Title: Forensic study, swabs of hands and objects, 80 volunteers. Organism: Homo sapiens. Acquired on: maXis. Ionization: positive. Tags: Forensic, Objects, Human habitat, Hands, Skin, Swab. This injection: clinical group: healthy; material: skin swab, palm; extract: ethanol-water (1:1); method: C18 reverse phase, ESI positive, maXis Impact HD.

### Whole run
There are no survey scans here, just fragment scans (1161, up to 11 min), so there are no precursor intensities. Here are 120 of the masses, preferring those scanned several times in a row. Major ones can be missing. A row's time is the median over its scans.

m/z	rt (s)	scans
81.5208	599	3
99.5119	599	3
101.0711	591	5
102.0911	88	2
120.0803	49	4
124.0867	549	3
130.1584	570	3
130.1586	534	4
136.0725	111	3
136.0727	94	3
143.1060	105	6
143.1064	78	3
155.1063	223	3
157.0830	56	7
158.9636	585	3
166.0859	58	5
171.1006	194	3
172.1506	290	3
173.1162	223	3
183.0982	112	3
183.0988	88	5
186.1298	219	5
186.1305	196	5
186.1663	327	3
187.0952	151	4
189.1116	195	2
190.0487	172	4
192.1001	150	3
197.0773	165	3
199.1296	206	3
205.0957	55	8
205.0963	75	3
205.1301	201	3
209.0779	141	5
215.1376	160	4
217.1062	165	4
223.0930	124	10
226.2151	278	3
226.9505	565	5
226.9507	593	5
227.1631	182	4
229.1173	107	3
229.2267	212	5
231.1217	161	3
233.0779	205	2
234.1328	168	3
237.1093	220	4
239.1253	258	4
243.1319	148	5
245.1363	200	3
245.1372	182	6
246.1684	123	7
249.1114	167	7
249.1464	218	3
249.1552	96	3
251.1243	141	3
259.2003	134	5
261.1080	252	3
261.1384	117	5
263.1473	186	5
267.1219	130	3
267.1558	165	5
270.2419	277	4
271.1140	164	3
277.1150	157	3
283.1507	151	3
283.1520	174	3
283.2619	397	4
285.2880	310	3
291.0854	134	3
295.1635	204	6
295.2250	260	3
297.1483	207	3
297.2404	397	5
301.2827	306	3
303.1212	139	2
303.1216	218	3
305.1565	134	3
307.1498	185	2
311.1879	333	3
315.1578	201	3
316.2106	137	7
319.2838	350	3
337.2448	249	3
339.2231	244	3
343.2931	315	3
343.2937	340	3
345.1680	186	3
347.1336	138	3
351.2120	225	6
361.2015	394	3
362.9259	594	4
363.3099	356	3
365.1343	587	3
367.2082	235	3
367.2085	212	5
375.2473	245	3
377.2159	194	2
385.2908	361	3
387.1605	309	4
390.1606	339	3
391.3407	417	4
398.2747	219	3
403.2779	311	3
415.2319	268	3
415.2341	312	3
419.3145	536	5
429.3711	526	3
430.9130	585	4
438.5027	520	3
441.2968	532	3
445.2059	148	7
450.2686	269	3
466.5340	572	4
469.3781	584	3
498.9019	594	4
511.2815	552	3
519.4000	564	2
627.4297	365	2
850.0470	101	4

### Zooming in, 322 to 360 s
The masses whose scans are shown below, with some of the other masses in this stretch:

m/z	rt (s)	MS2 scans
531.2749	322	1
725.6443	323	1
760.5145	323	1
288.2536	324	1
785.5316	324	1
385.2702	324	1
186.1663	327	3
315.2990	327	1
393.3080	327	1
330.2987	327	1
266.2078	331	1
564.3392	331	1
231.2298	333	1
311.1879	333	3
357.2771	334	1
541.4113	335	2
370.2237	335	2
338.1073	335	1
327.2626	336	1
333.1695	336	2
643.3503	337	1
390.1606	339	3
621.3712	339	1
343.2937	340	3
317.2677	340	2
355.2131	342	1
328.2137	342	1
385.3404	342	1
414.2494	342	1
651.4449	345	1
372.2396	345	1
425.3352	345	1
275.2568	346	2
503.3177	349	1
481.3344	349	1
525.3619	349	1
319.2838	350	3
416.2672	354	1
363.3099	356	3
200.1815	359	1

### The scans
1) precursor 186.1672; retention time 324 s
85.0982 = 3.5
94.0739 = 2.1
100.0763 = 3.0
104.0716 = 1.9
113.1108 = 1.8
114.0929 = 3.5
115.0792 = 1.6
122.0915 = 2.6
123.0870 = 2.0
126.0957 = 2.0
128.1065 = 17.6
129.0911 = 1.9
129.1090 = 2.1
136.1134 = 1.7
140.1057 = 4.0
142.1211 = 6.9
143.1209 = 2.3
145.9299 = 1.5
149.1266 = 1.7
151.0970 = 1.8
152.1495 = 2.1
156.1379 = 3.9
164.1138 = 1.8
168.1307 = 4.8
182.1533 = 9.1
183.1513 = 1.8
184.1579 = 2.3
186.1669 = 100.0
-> No confident match or formula.

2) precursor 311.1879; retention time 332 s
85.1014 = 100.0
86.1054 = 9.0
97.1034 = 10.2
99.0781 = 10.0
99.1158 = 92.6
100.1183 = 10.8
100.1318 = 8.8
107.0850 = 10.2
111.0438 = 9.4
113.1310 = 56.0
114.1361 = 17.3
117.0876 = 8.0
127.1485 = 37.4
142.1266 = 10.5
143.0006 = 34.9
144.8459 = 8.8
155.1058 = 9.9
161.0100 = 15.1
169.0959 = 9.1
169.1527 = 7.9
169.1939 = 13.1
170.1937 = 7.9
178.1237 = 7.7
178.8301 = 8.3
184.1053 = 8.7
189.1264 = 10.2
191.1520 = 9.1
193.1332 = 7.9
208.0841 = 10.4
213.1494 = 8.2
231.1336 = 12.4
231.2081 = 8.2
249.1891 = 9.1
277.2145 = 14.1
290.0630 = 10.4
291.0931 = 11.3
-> Formula candidates: C16H28N2O2P+, score 0.18. Fragments with one fitting formula: 169.1939 C12H25+, 127.1485 C9H19+, 113.1310 C8H17+, 107.0850 C8H11+, 99.1158 C7H15+, 85.1014 C6H13+.

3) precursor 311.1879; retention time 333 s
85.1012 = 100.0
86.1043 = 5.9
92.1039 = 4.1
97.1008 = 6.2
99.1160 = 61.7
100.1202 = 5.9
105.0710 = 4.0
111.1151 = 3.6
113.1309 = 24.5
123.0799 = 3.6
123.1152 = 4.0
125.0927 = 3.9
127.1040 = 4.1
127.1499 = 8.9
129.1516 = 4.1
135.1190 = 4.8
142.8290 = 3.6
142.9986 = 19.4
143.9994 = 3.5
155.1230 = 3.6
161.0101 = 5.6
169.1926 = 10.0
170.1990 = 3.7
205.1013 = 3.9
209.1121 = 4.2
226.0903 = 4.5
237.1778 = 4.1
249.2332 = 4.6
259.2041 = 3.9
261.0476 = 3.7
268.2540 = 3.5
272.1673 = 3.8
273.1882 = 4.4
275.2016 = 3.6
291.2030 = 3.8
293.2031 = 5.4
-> Fragments with one fitting formula: 99.1160 C7H15+, 97.1008 C7H13+, 85.1012 C6H13+.

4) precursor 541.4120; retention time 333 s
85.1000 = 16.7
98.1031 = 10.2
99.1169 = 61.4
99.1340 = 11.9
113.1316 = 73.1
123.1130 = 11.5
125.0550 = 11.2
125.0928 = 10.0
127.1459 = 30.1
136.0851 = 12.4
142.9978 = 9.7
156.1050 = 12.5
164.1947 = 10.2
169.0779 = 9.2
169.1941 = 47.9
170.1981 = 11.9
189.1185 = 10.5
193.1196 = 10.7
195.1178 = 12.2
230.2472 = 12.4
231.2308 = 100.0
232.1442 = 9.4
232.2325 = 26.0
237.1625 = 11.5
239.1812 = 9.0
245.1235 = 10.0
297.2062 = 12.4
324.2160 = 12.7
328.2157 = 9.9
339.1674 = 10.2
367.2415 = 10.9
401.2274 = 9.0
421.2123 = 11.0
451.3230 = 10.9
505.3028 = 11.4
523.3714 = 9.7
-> Fragments with one fitting formula: 169.1941 C12H25+, 142.9978 C5H3O5+, 113.1316 C8H17+, 99.1169 C7H15+, 85.1000 C6H13+.

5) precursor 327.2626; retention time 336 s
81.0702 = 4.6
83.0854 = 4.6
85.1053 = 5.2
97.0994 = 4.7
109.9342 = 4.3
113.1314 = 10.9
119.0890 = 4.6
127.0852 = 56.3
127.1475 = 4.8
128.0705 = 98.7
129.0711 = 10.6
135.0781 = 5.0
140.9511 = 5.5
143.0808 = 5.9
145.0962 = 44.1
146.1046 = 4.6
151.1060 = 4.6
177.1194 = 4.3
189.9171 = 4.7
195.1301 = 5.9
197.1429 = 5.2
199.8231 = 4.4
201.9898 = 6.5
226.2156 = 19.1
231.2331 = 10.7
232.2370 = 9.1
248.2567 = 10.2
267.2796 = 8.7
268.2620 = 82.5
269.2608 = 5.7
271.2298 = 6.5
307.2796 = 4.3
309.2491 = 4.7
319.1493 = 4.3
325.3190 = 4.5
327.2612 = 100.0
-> Ion C18H35N2O3+, likely [M+H]+ of C18H34N2O3; structure open. (p = 0.82).
Peak assignments: 327.2612 = C18H35N2O3+ precursor | 268.2620 = C17H34NO+ (loss of CHNO2) | 226.2156 = C14H28NO+ | 145.0962 = C6H13N2O2+ | 143.0808 = C6H11N2O2+ | 128.0705 = C6H10NO2+ | 127.1475 = C9H19+ | 127.0852 = C6H11N2O+ | 113.1314 = C8H17+ | 83.0854 = C6H11+ | 81.0702 = C6H9+

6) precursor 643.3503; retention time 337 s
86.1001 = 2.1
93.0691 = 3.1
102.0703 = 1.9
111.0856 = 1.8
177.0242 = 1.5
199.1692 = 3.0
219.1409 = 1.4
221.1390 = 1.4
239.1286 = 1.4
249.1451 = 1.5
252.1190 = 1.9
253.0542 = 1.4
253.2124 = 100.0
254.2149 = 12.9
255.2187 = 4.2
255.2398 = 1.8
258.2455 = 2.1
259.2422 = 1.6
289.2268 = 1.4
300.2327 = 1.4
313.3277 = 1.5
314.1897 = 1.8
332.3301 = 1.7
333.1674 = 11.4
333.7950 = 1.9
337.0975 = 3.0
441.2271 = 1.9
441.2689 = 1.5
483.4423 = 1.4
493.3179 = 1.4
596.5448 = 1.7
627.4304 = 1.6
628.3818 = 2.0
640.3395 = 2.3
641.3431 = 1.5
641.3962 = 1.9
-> Composition C28H60NaO10S2+; not identified further. (p = 0.96). Class: Organic sulfuric acids and derivatives.
Peak assignments: 253.2124 = C14H30NaO2+

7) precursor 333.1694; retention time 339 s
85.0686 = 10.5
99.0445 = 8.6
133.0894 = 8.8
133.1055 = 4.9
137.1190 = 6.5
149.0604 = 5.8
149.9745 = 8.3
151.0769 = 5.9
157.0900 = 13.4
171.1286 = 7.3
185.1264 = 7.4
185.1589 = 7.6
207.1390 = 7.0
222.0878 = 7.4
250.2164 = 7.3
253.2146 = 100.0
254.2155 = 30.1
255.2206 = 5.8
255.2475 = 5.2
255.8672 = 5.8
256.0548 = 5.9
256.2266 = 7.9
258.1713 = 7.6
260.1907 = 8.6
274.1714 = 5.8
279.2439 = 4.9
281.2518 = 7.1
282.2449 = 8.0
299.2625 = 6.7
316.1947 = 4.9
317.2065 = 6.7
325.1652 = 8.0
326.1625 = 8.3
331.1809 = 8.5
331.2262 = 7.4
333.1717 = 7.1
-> Tentatively C12-ae1s (tentative), CCCCCCCCCCCCOCCOS(=O)(=O)O or a related isomer (C14H30O5S, [M+Na]+). (p = 0.54).
Peak assignments: 333.1717 = C14H30NaO5S+ precursor | 253.2146 = C14H30NaO2+ (loss of SO3) | 99.0445 = C5H7O2+

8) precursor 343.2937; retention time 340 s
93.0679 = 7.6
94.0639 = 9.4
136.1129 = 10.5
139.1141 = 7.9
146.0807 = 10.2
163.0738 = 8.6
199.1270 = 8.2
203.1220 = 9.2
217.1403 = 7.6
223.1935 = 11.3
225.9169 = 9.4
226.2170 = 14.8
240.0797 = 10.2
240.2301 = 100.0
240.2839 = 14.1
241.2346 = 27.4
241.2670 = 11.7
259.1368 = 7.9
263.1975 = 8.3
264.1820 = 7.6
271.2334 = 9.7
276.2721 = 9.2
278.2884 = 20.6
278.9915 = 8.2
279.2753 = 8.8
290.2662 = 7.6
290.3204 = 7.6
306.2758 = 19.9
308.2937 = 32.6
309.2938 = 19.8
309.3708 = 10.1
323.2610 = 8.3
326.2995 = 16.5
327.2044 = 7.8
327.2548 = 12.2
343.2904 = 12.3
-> Ion formula probably C19H39N2O3+. Much of the strong signal is not assigned to this ion.

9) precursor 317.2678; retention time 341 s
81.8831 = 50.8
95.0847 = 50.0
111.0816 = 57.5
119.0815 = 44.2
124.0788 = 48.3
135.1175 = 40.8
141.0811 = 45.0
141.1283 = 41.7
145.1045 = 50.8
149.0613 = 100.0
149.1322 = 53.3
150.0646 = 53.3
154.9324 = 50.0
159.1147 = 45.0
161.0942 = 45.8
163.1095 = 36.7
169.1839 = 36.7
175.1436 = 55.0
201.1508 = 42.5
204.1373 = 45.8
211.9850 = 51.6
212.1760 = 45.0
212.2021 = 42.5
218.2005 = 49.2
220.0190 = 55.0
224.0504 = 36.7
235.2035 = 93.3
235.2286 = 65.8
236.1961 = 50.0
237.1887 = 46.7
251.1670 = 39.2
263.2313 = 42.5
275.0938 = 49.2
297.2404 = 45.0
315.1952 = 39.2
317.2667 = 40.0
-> Ion formula probably C18H37O4+. Much of the strong signal is not assigned to this ion.

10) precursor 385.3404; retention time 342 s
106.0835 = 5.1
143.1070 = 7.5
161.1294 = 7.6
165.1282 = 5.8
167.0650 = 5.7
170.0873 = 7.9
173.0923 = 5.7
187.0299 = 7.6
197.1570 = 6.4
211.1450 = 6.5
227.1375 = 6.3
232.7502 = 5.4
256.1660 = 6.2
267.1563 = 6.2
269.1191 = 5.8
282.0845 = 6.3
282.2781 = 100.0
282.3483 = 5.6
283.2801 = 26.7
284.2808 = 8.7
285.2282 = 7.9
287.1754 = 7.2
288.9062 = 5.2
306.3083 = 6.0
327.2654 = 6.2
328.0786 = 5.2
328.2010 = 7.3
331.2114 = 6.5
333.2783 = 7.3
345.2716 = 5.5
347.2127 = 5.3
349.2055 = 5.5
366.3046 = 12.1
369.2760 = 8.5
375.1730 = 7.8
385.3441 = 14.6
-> Ion formula probably C22H45N2O3+. (p = 0.57). Class: Carboxylic acids and derivatives.
Peak assignments: 385.3441 = C22H45N2O3+ precursor | 327.2654 = C18H35N2O3+ (loss of C4H10) | 282.2781 = C18H36NO+ | 173.0923 = C7H13N2O3+ | 143.1070 = C8H15O2+

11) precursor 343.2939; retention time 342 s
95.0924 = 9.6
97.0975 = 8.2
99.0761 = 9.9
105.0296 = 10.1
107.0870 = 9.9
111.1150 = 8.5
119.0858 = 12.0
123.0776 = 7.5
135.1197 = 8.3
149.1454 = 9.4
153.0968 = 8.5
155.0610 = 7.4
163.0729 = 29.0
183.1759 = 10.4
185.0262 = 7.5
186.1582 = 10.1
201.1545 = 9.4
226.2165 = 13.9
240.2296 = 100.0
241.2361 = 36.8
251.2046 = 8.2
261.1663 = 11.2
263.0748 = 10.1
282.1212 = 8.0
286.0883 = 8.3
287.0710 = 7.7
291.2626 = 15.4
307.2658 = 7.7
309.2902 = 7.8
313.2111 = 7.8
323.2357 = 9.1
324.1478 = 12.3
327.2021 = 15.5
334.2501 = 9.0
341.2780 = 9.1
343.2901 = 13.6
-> Ion formula probably C19H39N2O3+. Much of the strong signal is not assigned to this ion.

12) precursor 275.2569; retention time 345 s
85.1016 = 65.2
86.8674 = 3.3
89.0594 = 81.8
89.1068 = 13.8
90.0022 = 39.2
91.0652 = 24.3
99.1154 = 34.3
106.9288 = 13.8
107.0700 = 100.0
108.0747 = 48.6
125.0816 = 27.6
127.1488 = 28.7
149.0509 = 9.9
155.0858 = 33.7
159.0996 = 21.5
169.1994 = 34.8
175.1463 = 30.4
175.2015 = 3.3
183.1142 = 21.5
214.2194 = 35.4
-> Tentatively 2-(2-dodecoxyethoxy)ethanol, CCCCCCCCCCCCOCCOCCO or a related isomer (C16H34O3, [M+H]+).

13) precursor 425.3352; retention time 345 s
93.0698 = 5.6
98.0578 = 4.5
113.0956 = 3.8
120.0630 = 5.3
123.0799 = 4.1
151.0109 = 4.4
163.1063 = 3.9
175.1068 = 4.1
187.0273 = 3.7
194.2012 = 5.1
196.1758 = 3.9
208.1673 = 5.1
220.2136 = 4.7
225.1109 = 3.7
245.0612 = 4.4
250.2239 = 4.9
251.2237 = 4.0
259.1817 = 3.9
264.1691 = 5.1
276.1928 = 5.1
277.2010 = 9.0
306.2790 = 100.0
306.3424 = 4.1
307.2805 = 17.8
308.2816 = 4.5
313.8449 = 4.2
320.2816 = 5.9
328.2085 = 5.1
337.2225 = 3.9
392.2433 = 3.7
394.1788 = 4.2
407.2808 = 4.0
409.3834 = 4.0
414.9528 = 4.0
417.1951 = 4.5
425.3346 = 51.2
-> Ion formula probably C24H45N2O4+. (p = 0.55).
Peak assignments: 425.3346 = C24H45N2O4+ precursor | 306.2790 = C20H36NO+ | 175.1068 = C7H15N2O3+ | 123.0799 = C8H11O+ | 93.0698 = C7H9+

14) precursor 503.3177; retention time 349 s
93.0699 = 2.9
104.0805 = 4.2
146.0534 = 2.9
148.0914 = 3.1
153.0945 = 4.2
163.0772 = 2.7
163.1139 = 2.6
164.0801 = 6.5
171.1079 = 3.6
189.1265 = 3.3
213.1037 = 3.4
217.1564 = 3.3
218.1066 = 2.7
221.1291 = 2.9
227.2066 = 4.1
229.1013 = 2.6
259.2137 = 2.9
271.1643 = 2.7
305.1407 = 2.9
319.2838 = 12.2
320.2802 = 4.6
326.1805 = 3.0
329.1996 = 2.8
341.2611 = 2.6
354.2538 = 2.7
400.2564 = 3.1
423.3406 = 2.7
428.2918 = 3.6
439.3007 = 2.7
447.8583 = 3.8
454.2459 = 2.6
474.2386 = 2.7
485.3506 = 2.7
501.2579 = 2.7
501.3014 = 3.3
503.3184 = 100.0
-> Precursor loses CH2O2 + H2O to 439.3007. Fragments with one fitting formula: 104.0805 C3H10N3O+, 93.0699 C7H9+.

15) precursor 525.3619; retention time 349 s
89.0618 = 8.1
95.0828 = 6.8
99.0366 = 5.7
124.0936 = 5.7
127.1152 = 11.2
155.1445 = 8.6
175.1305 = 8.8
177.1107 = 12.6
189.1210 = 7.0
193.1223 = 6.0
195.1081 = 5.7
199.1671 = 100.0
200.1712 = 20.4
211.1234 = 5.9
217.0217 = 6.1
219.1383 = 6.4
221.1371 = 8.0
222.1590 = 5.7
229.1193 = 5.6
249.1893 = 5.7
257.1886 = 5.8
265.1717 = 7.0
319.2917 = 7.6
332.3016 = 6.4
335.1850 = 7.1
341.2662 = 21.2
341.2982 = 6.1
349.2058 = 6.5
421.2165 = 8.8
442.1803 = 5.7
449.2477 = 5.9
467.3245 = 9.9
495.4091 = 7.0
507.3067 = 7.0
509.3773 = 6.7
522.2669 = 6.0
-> Ion formula probably C26H53O10+. Much of the strong signal is not assigned to this ion.

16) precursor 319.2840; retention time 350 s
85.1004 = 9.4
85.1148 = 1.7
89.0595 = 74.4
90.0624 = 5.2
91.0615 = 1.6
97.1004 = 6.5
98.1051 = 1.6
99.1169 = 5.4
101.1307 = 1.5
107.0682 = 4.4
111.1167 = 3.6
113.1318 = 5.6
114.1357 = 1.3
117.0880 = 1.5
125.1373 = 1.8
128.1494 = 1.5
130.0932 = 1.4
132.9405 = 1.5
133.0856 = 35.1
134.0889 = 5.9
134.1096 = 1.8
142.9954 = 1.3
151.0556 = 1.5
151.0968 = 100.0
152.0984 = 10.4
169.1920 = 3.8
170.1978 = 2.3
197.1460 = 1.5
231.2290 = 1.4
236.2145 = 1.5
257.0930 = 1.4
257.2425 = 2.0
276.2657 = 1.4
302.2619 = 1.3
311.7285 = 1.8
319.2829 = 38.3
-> Composition C18H39O4+; not identified further. (p = 0.99). Class: Organooxygen compounds.
Peak assignments: 319.2829 = C18H39O4+ precursor | 151.0968 = C6H15O4+ | 113.1318 = C8H17+ | 99.1169 = C7H15+ | 97.1004 = C7H13+ | 85.1004 = C6H13+

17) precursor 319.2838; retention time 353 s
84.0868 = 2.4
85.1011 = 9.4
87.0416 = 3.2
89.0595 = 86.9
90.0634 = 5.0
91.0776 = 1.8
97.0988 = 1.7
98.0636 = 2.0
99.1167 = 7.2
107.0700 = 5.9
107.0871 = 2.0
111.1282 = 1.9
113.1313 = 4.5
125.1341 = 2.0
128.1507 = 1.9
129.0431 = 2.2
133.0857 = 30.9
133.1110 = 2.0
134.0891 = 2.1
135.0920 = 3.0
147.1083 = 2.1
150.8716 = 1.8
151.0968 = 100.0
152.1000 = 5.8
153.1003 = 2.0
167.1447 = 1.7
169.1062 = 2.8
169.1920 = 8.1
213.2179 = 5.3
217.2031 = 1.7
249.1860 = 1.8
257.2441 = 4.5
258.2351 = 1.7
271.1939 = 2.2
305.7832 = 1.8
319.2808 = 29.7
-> Composition C18H39O4+; not identified further. (p = 0.99). Class: Organooxygen compounds.
Peak assignments: 319.2808 = C18H39O4+ precursor | 151.0968 = C6H15O4+ | 113.1313 = C8H17+ | 107.0700 = C4H11O3+ | 99.1167 = C7H15+ | 85.1011 = C6H13+

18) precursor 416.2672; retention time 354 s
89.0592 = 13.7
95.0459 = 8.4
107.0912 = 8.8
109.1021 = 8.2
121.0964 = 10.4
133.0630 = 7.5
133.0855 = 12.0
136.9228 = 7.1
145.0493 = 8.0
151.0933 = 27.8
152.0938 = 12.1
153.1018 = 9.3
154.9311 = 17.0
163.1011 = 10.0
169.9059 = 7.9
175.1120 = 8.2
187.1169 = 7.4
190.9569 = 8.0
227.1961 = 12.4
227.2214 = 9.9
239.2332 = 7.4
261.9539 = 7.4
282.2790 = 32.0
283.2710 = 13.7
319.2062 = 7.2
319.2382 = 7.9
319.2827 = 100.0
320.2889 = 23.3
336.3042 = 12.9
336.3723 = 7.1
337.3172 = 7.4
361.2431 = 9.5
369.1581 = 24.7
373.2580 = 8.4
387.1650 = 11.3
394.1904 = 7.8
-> Ion formula probably C18H42NO7S+. This scan alone may not settle the call.

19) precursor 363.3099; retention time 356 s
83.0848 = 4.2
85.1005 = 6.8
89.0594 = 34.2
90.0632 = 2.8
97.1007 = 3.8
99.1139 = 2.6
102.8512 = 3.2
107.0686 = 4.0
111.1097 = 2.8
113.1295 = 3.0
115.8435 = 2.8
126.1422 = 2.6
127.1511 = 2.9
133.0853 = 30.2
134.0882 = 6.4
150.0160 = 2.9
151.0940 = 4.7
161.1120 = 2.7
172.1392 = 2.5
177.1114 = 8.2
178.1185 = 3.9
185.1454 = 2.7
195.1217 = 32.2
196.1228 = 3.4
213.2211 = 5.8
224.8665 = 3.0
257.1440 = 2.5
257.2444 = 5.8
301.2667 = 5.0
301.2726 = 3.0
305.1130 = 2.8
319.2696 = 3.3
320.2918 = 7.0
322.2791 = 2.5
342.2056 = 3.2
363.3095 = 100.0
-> Tentatively 3,6,9,12-Tetraoxatetracosan-1-ol, CCCCCCCCCCCCOCCOCCOCCOCCO or a related isomer (C20H42O5, [M+H]+). (p = 0.56). Class: Organooxygen compounds.
Peak assignments: 363.3095 = C20H43O5+ precursor | 301.2726 = C18H37O3+ (loss of C2H6O2) | 213.2211 = C14H29O+ | 195.1217 = C8H19O5+ | 97.1007 = C7H13+ | 85.1005 = C6H13+ | 83.0848 = C6H11+
Possible structures for C20H42O5 [M+H]+ (probability): 3,6,9,12-Tetraoxatetracosan-1-ol, CCCCCCCCCCCCOCCOCCOCCOCCO 24% | other 76%

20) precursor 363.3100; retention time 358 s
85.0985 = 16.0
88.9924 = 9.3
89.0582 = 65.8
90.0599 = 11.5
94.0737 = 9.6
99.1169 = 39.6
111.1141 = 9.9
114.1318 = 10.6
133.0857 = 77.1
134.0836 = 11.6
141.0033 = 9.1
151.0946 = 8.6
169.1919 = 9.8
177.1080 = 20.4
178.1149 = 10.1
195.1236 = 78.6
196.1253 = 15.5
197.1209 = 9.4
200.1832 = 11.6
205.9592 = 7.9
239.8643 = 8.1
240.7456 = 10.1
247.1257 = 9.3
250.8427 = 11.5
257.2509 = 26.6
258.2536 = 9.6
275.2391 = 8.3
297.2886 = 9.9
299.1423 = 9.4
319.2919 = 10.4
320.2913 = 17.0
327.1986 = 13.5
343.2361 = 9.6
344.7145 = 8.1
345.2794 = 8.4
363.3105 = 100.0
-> Composition C20H43O5+; not identified further. This scan alone may not settle the call.

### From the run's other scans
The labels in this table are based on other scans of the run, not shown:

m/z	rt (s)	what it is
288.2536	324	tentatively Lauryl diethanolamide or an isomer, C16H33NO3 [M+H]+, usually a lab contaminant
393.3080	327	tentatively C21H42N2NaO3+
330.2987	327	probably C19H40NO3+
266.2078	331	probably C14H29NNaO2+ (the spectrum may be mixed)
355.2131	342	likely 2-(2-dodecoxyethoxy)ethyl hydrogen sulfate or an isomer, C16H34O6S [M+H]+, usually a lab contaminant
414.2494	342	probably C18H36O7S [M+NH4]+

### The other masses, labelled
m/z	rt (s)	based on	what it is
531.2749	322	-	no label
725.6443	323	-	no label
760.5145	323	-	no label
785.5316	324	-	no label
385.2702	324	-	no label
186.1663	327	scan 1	no label
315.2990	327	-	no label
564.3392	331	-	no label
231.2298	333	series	probably an ethoxylated polymer, in a series 44.026 Da apart in neutral mass
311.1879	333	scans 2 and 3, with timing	probably [M+H]+ of the molecule that gives 333.1695 (tentatively C12-ae1s (tentative) or an isomer), usually a lab contaminant
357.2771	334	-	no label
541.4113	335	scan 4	no label
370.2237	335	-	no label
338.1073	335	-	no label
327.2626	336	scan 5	probably C18H34N2O3 [M+H]+
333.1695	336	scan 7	tentatively C12-ae1s (tentative) or an isomer, C14H30O5S [M+Na]+, usually a lab contaminant
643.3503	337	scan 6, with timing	probably [2M+Na]+ of the molecule that gives 333.1695 (tentatively C12-ae1s (tentative) or an isomer), usually a lab contaminant
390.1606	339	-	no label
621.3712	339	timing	probably [2M+H]+ of the molecule that gives 333.1695 (tentatively C12-ae1s (tentative) or an isomer), usually a lab contaminant
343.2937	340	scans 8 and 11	tentatively C19H39N2O3+ (the spectrum may be mixed)
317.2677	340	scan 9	tentatively C18H37O4+ (the spectrum may be mixed)
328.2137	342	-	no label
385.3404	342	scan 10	tentatively C22H45N2O3+
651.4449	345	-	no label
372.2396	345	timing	probably [M+NH4]+ of the molecule that gives 355.2131 (likely 2-(2-dodecoxyethoxy)ethyl hydrogen sulfate or an isomer), usually a lab contaminant
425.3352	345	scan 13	tentatively C24H45N2O4+
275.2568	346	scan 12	tentatively 2-(2-dodecoxyethoxy)ethanol or an isomer, C16H34O3 [M+H]+, usually a lab contaminant
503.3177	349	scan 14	no label
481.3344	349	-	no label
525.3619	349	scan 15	tentatively C26H53O10+ (the spectrum may be mixed)
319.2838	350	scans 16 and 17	C18H39O4+, in a PEG-type series, so probably a contaminant
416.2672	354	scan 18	tentatively C18H42NO7S+
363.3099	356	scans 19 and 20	tentatively 3,6,9,12-Tetraoxatetracosan-1-ol or an isomer, C20H42O5 [M+H]+, usually a lab contaminant
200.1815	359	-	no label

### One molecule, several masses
- At 336 s, 4 masses probably come from one molecule, tentatively C12-ae1s (tentative) or an isomer (C14H30O5S), usually a lab contaminant: 333.1695 [M+Na]+, 311.1879 [M+H]+, 621.3712 [2M+H]+ and 643.3503 [2M+Na]+.
- At 342 s, 2 masses probably come from one molecule, likely 2-(2-dodecoxyethoxy)ethyl hydrogen sulfate or an isomer (C16H34O6S), usually a lab contaminant: 355.2131 [M+H]+ and 372.2396 [M+NH4]+.